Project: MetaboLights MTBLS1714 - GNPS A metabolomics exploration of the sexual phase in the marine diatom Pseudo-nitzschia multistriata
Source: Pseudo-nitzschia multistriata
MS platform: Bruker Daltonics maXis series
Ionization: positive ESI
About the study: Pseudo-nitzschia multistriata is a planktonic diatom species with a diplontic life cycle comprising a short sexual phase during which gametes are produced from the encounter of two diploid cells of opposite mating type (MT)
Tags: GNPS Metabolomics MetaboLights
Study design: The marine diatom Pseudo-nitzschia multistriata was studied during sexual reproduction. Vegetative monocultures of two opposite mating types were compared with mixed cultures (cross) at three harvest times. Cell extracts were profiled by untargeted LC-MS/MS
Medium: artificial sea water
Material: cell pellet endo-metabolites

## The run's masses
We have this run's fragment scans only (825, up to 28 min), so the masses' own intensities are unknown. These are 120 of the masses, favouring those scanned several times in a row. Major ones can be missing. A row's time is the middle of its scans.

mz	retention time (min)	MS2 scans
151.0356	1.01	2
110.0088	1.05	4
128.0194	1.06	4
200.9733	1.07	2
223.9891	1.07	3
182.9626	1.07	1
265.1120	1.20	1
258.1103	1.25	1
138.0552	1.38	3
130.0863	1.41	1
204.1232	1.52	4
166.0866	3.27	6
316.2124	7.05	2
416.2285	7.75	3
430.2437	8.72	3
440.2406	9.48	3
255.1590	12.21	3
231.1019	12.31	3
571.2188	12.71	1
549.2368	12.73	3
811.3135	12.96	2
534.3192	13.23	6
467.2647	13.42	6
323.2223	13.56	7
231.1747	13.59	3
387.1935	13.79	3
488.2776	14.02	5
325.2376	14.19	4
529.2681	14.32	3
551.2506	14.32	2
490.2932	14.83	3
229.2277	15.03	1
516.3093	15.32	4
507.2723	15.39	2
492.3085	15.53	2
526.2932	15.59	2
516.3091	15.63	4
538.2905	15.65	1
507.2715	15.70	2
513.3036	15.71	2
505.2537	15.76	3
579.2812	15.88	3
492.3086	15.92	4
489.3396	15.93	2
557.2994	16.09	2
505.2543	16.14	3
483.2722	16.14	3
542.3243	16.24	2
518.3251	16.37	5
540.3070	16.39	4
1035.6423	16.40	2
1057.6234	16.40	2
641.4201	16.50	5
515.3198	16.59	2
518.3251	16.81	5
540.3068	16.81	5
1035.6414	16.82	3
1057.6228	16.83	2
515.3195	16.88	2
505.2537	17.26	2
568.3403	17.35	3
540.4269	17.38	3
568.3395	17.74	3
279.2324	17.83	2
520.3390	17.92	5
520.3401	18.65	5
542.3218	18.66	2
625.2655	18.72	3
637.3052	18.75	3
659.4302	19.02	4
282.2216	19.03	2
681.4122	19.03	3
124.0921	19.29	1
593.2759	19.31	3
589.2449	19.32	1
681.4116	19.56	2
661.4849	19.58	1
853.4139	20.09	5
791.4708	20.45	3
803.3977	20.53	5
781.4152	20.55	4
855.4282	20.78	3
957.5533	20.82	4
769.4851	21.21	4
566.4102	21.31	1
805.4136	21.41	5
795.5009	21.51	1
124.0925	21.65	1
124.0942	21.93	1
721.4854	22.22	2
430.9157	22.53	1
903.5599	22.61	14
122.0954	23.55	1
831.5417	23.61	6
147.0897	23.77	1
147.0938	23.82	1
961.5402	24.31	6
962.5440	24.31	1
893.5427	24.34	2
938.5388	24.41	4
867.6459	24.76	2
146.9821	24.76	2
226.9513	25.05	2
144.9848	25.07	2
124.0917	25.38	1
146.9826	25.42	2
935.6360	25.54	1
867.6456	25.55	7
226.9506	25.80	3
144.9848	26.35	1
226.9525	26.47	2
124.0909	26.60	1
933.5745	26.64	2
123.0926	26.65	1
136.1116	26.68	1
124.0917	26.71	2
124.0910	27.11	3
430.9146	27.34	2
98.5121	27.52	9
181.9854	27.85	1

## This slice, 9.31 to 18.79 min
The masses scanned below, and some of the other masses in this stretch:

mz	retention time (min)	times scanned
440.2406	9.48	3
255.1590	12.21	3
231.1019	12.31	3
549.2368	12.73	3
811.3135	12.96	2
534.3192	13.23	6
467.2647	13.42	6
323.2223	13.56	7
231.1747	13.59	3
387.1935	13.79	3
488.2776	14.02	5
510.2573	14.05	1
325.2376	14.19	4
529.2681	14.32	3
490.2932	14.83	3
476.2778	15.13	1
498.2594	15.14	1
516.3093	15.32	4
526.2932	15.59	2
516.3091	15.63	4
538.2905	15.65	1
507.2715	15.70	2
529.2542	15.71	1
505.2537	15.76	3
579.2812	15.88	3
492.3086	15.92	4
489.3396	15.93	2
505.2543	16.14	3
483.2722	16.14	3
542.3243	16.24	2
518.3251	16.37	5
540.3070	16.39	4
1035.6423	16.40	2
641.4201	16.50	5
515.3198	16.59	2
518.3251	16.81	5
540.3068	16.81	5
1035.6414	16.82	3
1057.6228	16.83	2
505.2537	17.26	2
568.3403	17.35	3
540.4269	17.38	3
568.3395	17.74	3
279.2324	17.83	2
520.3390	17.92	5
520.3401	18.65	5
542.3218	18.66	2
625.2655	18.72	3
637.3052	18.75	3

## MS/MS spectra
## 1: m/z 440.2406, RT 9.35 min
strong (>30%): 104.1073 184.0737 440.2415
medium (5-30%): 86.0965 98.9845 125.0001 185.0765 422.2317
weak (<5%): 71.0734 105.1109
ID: A weak lead: PC 11:0, C19H38NO8P, [M+H]+.
Annotated peaks:
  m/z 440.2415 C19H39NO8P+ precursor
  m/z 422.2317 C19H37NO7P+ loss of H2O
  m/z 184.0737 C5H15NO4P+
  m/z 125.0001 C2H6O4P+
  m/z 104.1073 C5H14NO+
  m/z 98.9845 H4O4P+
  m/z 86.0965 C5H12N+

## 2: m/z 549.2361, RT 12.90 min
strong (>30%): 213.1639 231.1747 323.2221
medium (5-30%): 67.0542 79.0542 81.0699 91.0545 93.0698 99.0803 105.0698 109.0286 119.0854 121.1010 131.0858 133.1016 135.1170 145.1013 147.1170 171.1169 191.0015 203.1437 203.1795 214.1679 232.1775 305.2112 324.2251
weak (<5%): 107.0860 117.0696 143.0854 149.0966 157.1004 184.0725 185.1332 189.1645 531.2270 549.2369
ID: A weak lead: SQMG 16:4, C25H40O11S, [M+H]+.
Annotated peaks:
  m/z 549.2369 C25H41O11S+ precursor
  m/z 323.2221 C19H31O4+
  m/z 305.2112 C19H29O3+
  m/z 231.1747 C16H23O+
  m/z 213.1639 C16H21+
  m/z 203.1795 C15H23+
  m/z 203.1437 C14H19O+
  m/z 191.0015 C6H7O5S+
  m/z 189.1645 C14H21+
  m/z 171.1169 C13H15+
  m/z 157.1004 C12H13+
  m/z 147.1170 C11H15+
  m/z 145.1013 C11H13+
  m/z 135.1170 C10H15+
  m/z 133.1016 C10H13+
  m/z 131.0858 C10H11+
  m/z 121.1010 C9H13+
  m/z 119.0854 C9H11+
  m/z 109.0286 C6H5O2+
  m/z 107.0860 C8H11+
  m/z 105.0698 C8H9+
  m/z 99.0803 C6H11O+
  m/z 93.0698 C7H9+
  m/z 91.0545 C7H7+
  m/z 81.0699 C6H9+
  m/z 79.0542 C6H7+
  m/z 67.0542 C5H7+

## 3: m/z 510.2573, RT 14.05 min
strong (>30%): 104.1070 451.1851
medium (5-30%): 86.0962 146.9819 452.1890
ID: A weak lead: LPC 16:4, C24H42NO7P, [M+Na]+. A better scan would help confirm this.
Annotated peaks:
  m/z 451.1851 C21H33NaO7P+ loss of C3H9N
  m/z 146.9819 C2H5NaO4P+
  m/z 104.1070 C5H14NO+
  m/z 86.0962 C5H12N+

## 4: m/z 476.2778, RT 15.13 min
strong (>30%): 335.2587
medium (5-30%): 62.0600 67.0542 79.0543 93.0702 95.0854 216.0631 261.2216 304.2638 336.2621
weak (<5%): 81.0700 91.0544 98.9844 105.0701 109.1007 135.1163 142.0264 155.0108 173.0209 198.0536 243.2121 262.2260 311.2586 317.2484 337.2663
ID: Level 3: LPE 18:3 | C23H42NO7P | [M+H]+.
Annotated peaks:
  m/z 335.2587 C21H35O3+
  m/z 304.2638 C20H34NO+
  m/z 261.2216 C18H29O+
  m/z 216.0631 C5H15NO6P+
  m/z 98.9844 H4O4P+
  m/z 95.0854 C7H11+
  m/z 93.0702 C7H9+
  m/z 81.0700 C6H9+
  m/z 79.0543 C6H7+
  m/z 67.0542 C5H7+
  m/z 62.0600 C2H8NO+

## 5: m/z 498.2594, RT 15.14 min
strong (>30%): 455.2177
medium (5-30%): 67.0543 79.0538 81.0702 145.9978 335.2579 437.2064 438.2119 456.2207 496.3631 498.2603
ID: Appears at about the same time as scan 4, and the two masses fit one molecule, C23H42NO7P, as [M+H]+ there and [M+Na]+ here. A weak lead: LPE 18:3, C23H42NO7P, [M+Na]+.
Annotated peaks:
  m/z 498.2603 C23H42NNaO7P+ precursor
  m/z 455.2177 C21H37NaO7P+ loss of C2H5N
  m/z 437.2064 C21H35NaO6P+ loss of C2H7NO
  m/z 145.9978 C2H6NNaO3P+
  m/z 81.0702 C6H9+
  m/z 79.0538 C6H7+
  m/z 67.0543 C5H7+

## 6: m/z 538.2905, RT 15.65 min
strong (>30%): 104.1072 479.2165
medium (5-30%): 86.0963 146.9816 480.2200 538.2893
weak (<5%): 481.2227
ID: A weak lead: LPC 18:4, C26H46NO7P, [M+Na]+.
Annotated peaks:
  m/z 538.2893 C26H46NNaO7P+ precursor
  m/z 479.2165 C23H37NaO7P+ loss of C3H9N
  m/z 146.9816 C2H5NaO4P+
  m/z 104.1072 C5H14NO+
  m/z 86.0963 C5H12N+

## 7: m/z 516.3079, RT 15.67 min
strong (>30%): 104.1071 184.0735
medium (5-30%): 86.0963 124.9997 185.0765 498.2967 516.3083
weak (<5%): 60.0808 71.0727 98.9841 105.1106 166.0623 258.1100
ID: Elutes with scan 6, and the two masses fit one molecule, C26H46NO7P, as [M+Na]+ there and [M+H]+ here. Fragments are those of a lysophosphatidylcholine. Mass fits LPC 18:4, C26H46NO7P, as [M+H]+. Double-bond position and branching are not determined.
Annotated peaks:
  m/z 498.2967 C26H45NO6P+ loss of H2O
  m/z 184.0735 C5H15NO4P+
  m/z 124.9997 C2H6O4P+
  m/z 104.1071 C5H14NO+
  m/z 98.9841 H4O4P+
  m/z 86.0963 C5H12N+

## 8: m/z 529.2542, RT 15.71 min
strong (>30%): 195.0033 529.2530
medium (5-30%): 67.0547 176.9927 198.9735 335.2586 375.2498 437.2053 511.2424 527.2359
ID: A weak lead: LPG 18:3, C24H43O9P, [M+Na]+.
Annotated peaks:
  m/z 529.2530 C24H43NaO9P+ precursor
  m/z 511.2424 C24H41NaO8P+ loss of H2O
  m/z 437.2053 C21H35NaO6P+ loss of C3H8O3
  m/z 375.2498 C21H36NaO4+
  m/z 335.2586 C21H35O3+
  m/z 195.0033 C3H9NaO6P+
  m/z 176.9927 C3H7NaO5P+
  m/z 67.0547 C5H7+

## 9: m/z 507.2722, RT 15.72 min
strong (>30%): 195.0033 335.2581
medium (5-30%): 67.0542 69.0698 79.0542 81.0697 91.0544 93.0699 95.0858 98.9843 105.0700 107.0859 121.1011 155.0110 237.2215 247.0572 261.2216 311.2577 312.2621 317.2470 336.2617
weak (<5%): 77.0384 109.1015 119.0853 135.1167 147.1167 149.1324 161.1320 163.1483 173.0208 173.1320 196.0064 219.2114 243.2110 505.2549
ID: Appears at about the same time as scan 8, and the two masses fit one molecule, C24H43O9P, as [M+Na]+ there and [M+H]+ here. Likely the lipid LPG 18:3 (C24H43O9P, [M+H]+).
Annotated peaks:
  m/z 335.2581 C21H35O3+
  m/z 317.2470 C21H33O2+
  m/z 311.2577 C19H35O3+
  m/z 261.2216 C18H29O+
  m/z 247.0572 C6H16O8P+
  m/z 237.2215 C16H29O+
  m/z 173.0208 C3H10O6P+
  m/z 155.0110 C3H8O5P+
  m/z 135.1167 C10H15+
  m/z 121.1011 C9H13+
  m/z 107.0859 C8H11+
  m/z 105.0700 C8H9+
  m/z 98.9843 H4O4P+
  m/z 95.0858 C7H11+
  m/z 93.0699 C7H9+
  m/z 91.0544 C7H7+
  m/z 81.0697 C6H9+
  m/z 79.0542 C6H7+
  m/z 69.0698 C5H9+
  m/z 67.0542 C5H7+

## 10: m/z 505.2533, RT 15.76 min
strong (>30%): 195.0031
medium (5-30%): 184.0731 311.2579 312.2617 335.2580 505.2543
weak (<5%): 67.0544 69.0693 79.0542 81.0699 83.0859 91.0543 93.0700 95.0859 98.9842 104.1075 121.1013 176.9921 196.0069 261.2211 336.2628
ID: A weak lead: LPG 16:1, C22H43O9P, [M+Na]+.
Annotated peaks:
  m/z 505.2543 C22H43NaO9P+ precursor
  m/z 311.2579 C19H35O3+
  m/z 195.0031 C3H9NaO6P+

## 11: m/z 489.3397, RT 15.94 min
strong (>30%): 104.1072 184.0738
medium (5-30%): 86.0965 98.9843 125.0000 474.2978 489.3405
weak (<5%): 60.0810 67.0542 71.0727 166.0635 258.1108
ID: Small ions: 104.1072 C5H14NO+, 86.0965 C5H12N+.

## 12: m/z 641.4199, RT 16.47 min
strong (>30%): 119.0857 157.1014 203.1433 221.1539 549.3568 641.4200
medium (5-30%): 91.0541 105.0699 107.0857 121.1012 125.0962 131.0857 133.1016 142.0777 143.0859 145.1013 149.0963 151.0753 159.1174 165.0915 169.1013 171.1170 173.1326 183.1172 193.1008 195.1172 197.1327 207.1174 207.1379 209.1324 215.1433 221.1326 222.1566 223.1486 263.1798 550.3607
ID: Likely formula C42H56O5 ([M+H]+, ion C42H57O5+). A better scan would help confirm this.
Annotated peaks:
  m/z 641.4200 C42H57O5+ precursor
  m/z 549.3568 C35H49O5+ loss of C7H8
  m/z 263.1798 C20H23+
  m/z 223.1486 C17H19+
  m/z 221.1539 C14H21O2+
  m/z 221.1326 C17H17+
  m/z 215.1433 C15H19O+
  m/z 209.1324 C16H17+
  m/z 207.1379 C13H19O2+
  m/z 207.1174 C16H15+
  m/z 203.1433 C14H19O+
  m/z 197.1327 C15H17+
  m/z 195.1172 C15H15+
  m/z 193.1008 C15H13+
  m/z 183.1172 C14H15+
  m/z 173.1326 C13H17+
  m/z 171.1170 C13H15+
  m/z 169.1013 C13H13+
  m/z 165.0915 C10H13O2+
  m/z 159.1174 C12H15+
  m/z 157.1014 C12H13+
  m/z 151.0753 C9H11O2+
  m/z 149.0963 C10H13O+
  m/z 145.1013 C11H13+
  m/z 143.0859 C11H11+
  m/z 142.0777 C11H10+•
  m/z 133.1016 C10H13+
  m/z 131.0857 C10H11+
  m/z 125.0962 C8H13O+
  m/z 121.1012 C9H13+
  m/z 119.0857 C9H11+
  m/z 107.0857 C8H11+
  m/z 105.0699 C8H9+
  m/z 91.0541 C7H7+
Possible structures for C42H58O6 [M+H-H2O]+ (probability):
  Fucoxanthin, CC(=O)OC1CC(C)(C)C(=C=CC(C)=CC=CC(C)=CC=CC=C(C)C=CC=C(C)C(=O)CC23OC2(C)CC(O)CC3(C)C)C(C)(O)C1 0.18
  something else 0.82

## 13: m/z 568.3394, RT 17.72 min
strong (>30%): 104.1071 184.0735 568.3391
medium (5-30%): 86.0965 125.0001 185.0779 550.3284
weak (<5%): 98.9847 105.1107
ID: [M+H]+ of LPC 22:6, C30H50NO7P (rule-based lipid annotation).
Annotated peaks:
  m/z 568.3391 C30H51NO7P+ precursor
  m/z 550.3284 C30H49NO6P+ loss of H2O
  m/z 184.0735 C5H15NO4P+
  m/z 125.0001 C2H6O4P+
  m/z 104.1071 C5H14NO+
  m/z 86.0965 C5H12N+

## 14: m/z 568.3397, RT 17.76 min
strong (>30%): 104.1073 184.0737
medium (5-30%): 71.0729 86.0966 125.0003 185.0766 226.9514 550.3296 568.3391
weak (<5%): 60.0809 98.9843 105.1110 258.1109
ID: Level 3: LPC 22:6 | C30H50NO7P | [M+H]+.
Annotated peaks:
  m/z 568.3391 C30H51NO7P+ precursor
  m/z 550.3296 C30H49NO6P+ loss of H2O
  m/z 184.0737 C5H15NO4P+
  m/z 125.0003 C2H6O4P+
  m/z 104.1073 C5H14NO+
  m/z 86.0966 C5H12N+

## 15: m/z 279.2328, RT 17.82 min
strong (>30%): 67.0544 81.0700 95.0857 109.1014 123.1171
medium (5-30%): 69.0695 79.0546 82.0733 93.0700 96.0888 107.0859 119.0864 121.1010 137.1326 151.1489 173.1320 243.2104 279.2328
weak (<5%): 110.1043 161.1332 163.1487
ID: Composition C18H31O2+; not identified further. Class: Fatty Acyls.
Annotated peaks:
  m/z 279.2328 C18H31O2+ precursor
  m/z 243.2104 C18H27+ loss of 2 H2O
  m/z 163.1487 C12H19+
  m/z 161.1332 C12H17+
  m/z 151.1489 C11H19+
  m/z 137.1326 C10H17+
  m/z 123.1171 C9H15+
  m/z 121.1010 C9H13+
  m/z 119.0864 C9H11+
  m/z 109.1014 C8H13+
  m/z 107.0859 C8H11+
  m/z 95.0857 C7H11+
  m/z 93.0700 C7H9+
  m/z 81.0700 C6H9+
  m/z 79.0546 C6H7+
  m/z 69.0695 C5H9+
  m/z 67.0544 C5H7+

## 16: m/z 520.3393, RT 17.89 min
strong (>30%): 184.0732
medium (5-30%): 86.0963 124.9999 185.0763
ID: [M+H]+ of LPC 18:2, C26H50NO7P; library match, given at the level the spectrum supports. Compound class: lysophosphatidylcholine.
Annotated peaks:
  m/z 184.0732 C5H15NO4P+
  m/z 124.9999 C2H6O4P+
  m/z 86.0963 C5H12N+

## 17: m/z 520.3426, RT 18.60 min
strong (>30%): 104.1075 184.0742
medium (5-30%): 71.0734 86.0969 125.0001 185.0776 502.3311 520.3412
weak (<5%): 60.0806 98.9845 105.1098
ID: Lipid: LPC 18:2 (C26H50NO7P, [M+H]+).
Annotated peaks:
  m/z 520.3412 C26H51NO7P+ precursor
  m/z 502.3311 C26H49NO6P+ loss of H2O
  m/z 184.0742 C5H15NO4P+
  m/z 125.0001 C2H6O4P+
  m/z 104.1075 C5H14NO+
  m/z 86.0969 C5H12N+

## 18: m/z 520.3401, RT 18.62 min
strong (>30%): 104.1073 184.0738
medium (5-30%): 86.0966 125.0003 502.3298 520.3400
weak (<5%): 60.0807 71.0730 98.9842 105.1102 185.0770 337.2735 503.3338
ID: Lipid: LPC 18:2 (C26H50NO7P, [M+H]+). Double-bond position and branching are not determined.
Annotated peaks:
  m/z 520.3400 C26H51NO7P+ precursor
  m/z 502.3298 C26H49NO6P+ loss of H2O
  m/z 184.0738 C5H15NO4P+
  m/z 125.0003 C2H6O4P+
  m/z 104.1073 C5H14NO+
  m/z 98.9842 H4O4P+
  m/z 86.0966 C5H12N+

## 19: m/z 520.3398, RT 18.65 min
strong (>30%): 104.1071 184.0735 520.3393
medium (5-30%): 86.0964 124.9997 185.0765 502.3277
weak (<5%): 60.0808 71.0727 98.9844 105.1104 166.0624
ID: LPC 18:2, C26H50NO7P, [M+H]+; lysophosphatidylcholine by its class-specific fragments.
Annotated peaks:
  m/z 520.3393 C26H51NO7P+ precursor
  m/z 502.3277 C26H49NO6P+ loss of H2O
  m/z 184.0735 C5H15NO4P+
  m/z 124.9997 C2H6O4P+
  m/z 104.1071 C5H14NO+
  m/z 98.9844 H4O4P+
  m/z 86.0964 C5H12N+

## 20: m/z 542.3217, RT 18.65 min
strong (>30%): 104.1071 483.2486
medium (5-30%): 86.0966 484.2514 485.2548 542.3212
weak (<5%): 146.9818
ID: Elutes with scan 17, and together they fit one molecule, C26H50NO7P, as [M+H]+ there and [M+Na]+ here. The ion is then C26H50NNaO7P+.
Annotated peaks:
  m/z 542.3212 C26H50NNaO7P+ precursor
  m/z 483.2486 C23H41NaO7P+ loss of C3H9N
  m/z 146.9818 C2H5NaO4P+
  m/z 104.1071 C5H14NO+
  m/z 86.0966 C5H12N+

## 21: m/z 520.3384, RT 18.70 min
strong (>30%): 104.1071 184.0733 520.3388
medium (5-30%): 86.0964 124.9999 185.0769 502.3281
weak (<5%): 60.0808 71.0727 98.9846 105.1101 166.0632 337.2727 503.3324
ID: Lipid: LPC 18:2 (C26H50NO7P, [M+H]+).
Annotated peaks:
  m/z 520.3388 C26H51NO7P+ precursor
  m/z 502.3281 C26H49NO6P+ loss of H2O
  m/z 184.0733 C5H15NO4P+
  m/z 124.9999 C2H6O4P+
  m/z 104.1071 C5H14NO+
  m/z 86.0964 C5H12N+

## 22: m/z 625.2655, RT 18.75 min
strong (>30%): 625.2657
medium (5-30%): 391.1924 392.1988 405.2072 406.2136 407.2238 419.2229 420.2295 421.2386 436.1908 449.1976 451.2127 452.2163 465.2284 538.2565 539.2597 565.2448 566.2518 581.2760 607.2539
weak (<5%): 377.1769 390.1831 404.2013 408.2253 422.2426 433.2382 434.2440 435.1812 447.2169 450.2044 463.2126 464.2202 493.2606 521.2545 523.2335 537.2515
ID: Losses from the precursor: H2O to 607.2539, CO2 to 581.2760, C2H4O2 to 565.2448, C6H10O5 to 463.2126. Ranked ion formulas (unconfirmed): C35H37N4O7+ 0.13; C32H42NaO11+ 0.13.

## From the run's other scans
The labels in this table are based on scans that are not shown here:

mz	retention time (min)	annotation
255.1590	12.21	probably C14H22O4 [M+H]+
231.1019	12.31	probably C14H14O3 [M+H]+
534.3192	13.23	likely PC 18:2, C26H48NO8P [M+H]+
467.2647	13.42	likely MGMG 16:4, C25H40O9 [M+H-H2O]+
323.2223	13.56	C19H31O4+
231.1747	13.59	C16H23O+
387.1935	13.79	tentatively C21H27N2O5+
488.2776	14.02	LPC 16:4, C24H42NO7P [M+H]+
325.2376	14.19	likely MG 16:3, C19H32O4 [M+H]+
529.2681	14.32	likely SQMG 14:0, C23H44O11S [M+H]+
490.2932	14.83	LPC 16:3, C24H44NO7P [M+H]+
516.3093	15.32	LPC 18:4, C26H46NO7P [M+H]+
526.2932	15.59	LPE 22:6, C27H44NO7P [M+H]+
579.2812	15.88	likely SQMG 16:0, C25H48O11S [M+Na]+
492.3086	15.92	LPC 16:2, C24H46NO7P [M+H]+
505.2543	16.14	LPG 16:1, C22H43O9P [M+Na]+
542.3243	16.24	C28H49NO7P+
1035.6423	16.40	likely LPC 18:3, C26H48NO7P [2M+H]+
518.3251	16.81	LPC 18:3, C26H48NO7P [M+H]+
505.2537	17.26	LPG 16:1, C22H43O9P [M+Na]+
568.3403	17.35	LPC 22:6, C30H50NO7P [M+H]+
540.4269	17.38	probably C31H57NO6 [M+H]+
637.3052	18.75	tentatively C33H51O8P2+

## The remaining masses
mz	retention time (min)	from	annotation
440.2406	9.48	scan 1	tentatively PC 11:0, C19H38NO8P [M+H]+
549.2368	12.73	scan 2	tentatively SQMG 16:4, C25H40O11S [M+H]+
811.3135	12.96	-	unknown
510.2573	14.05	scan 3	tentatively LPC 16:4, C24H42NO7P [M+Na]+
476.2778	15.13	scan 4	LPE 18:3, C23H42NO7P [M+H]+
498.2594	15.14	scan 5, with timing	probably [M+Na]+ of the molecule that gives 476.2778 (LPE 18:3)
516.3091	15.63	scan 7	LPC 18:4, C26H46NO7P [M+H]+
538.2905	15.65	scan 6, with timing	probably [M+Na]+ of the molecule that gives 516.3091 (LPC 18:4)
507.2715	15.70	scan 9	likely LPG 18:3, C24H43O9P [M+H]+
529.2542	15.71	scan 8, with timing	probably [M+Na]+ of the molecule that gives 507.2715 (likely LPG 18:3)
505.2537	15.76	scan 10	tentatively LPG 16:1, C22H43O9P [M+Na]+
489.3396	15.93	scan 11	unknown
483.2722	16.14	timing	probably [M+H]+ of the molecule that gives 505.2543 (LPG 16:1)
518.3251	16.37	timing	probably [M+H]+ of the molecule that gives 1035.6423 (likely LPC 18:3)
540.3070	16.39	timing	probably [M+Na]+ of the molecule that gives 1035.6423 (likely LPC 18:3)
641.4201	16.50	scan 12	probably C42H56O5 [M+H]+
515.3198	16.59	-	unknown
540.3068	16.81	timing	probably [M+Na]+ of the molecule that gives 518.3251 (LPC 18:3)
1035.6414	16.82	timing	probably [2M+H]+ of the molecule that gives 518.3251 (LPC 18:3)
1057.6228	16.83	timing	probably [2M+Na]+ of the molecule that gives 518.3251 (LPC 18:3)
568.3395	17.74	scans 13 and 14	LPC 22:6, C30H50NO7P [M+H]+
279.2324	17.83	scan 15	C18H31O2+
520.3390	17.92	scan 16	putatively LPC 18:2, C26H50NO7P [M+H]+
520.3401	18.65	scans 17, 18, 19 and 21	LPC 18:2, C26H50NO7P [M+H]+
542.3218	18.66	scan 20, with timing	probably [M+Na]+ of the molecule that gives 520.3401 (LPC 18:2)
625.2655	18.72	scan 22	unknown

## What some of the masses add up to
- At 15.13 min, 2 masses probably come from one molecule, LPE 18:3 (C23H42NO7P): 476.2778 [M+H]+ and 498.2594 [M+Na]+.
- At 15.63 min, 2 masses probably come from one molecule, LPC 18:4 (C26H46NO7P): 516.3091 [M+H]+ and 538.2905 [M+Na]+.
- At 15.70 min, 2 masses probably come from one molecule, likely LPG 18:3 (C24H43O9P): 507.2715 [M+H]+ and 529.2542 [M+Na]+.
- At 16.14 min, 2 masses probably come from one molecule, LPG 16:1 (C22H43O9P): 505.2543 [M+Na]+ and 483.2722 [M+H]+.
- At 16.40 min, 3 masses probably come from one molecule, likely LPC 18:3 (C26H48NO7P): 1035.6423 [2M+H]+, 518.3251 [M+H]+ and 540.3070 [M+Na]+.
- At 16.81 min, 4 masses probably come from one molecule, LPC 18:3 (C26H48NO7P): 518.3251 [M+H]+, 540.3068 [M+Na]+, 1035.6414 [2M+H]+ and 1057.6228 [2M+Na]+.
- At 18.65 min, 2 masses probably come from one molecule, LPC 18:2 (C26H50NO7P): 520.3401 [M+H]+ and 542.3218 [M+Na]+.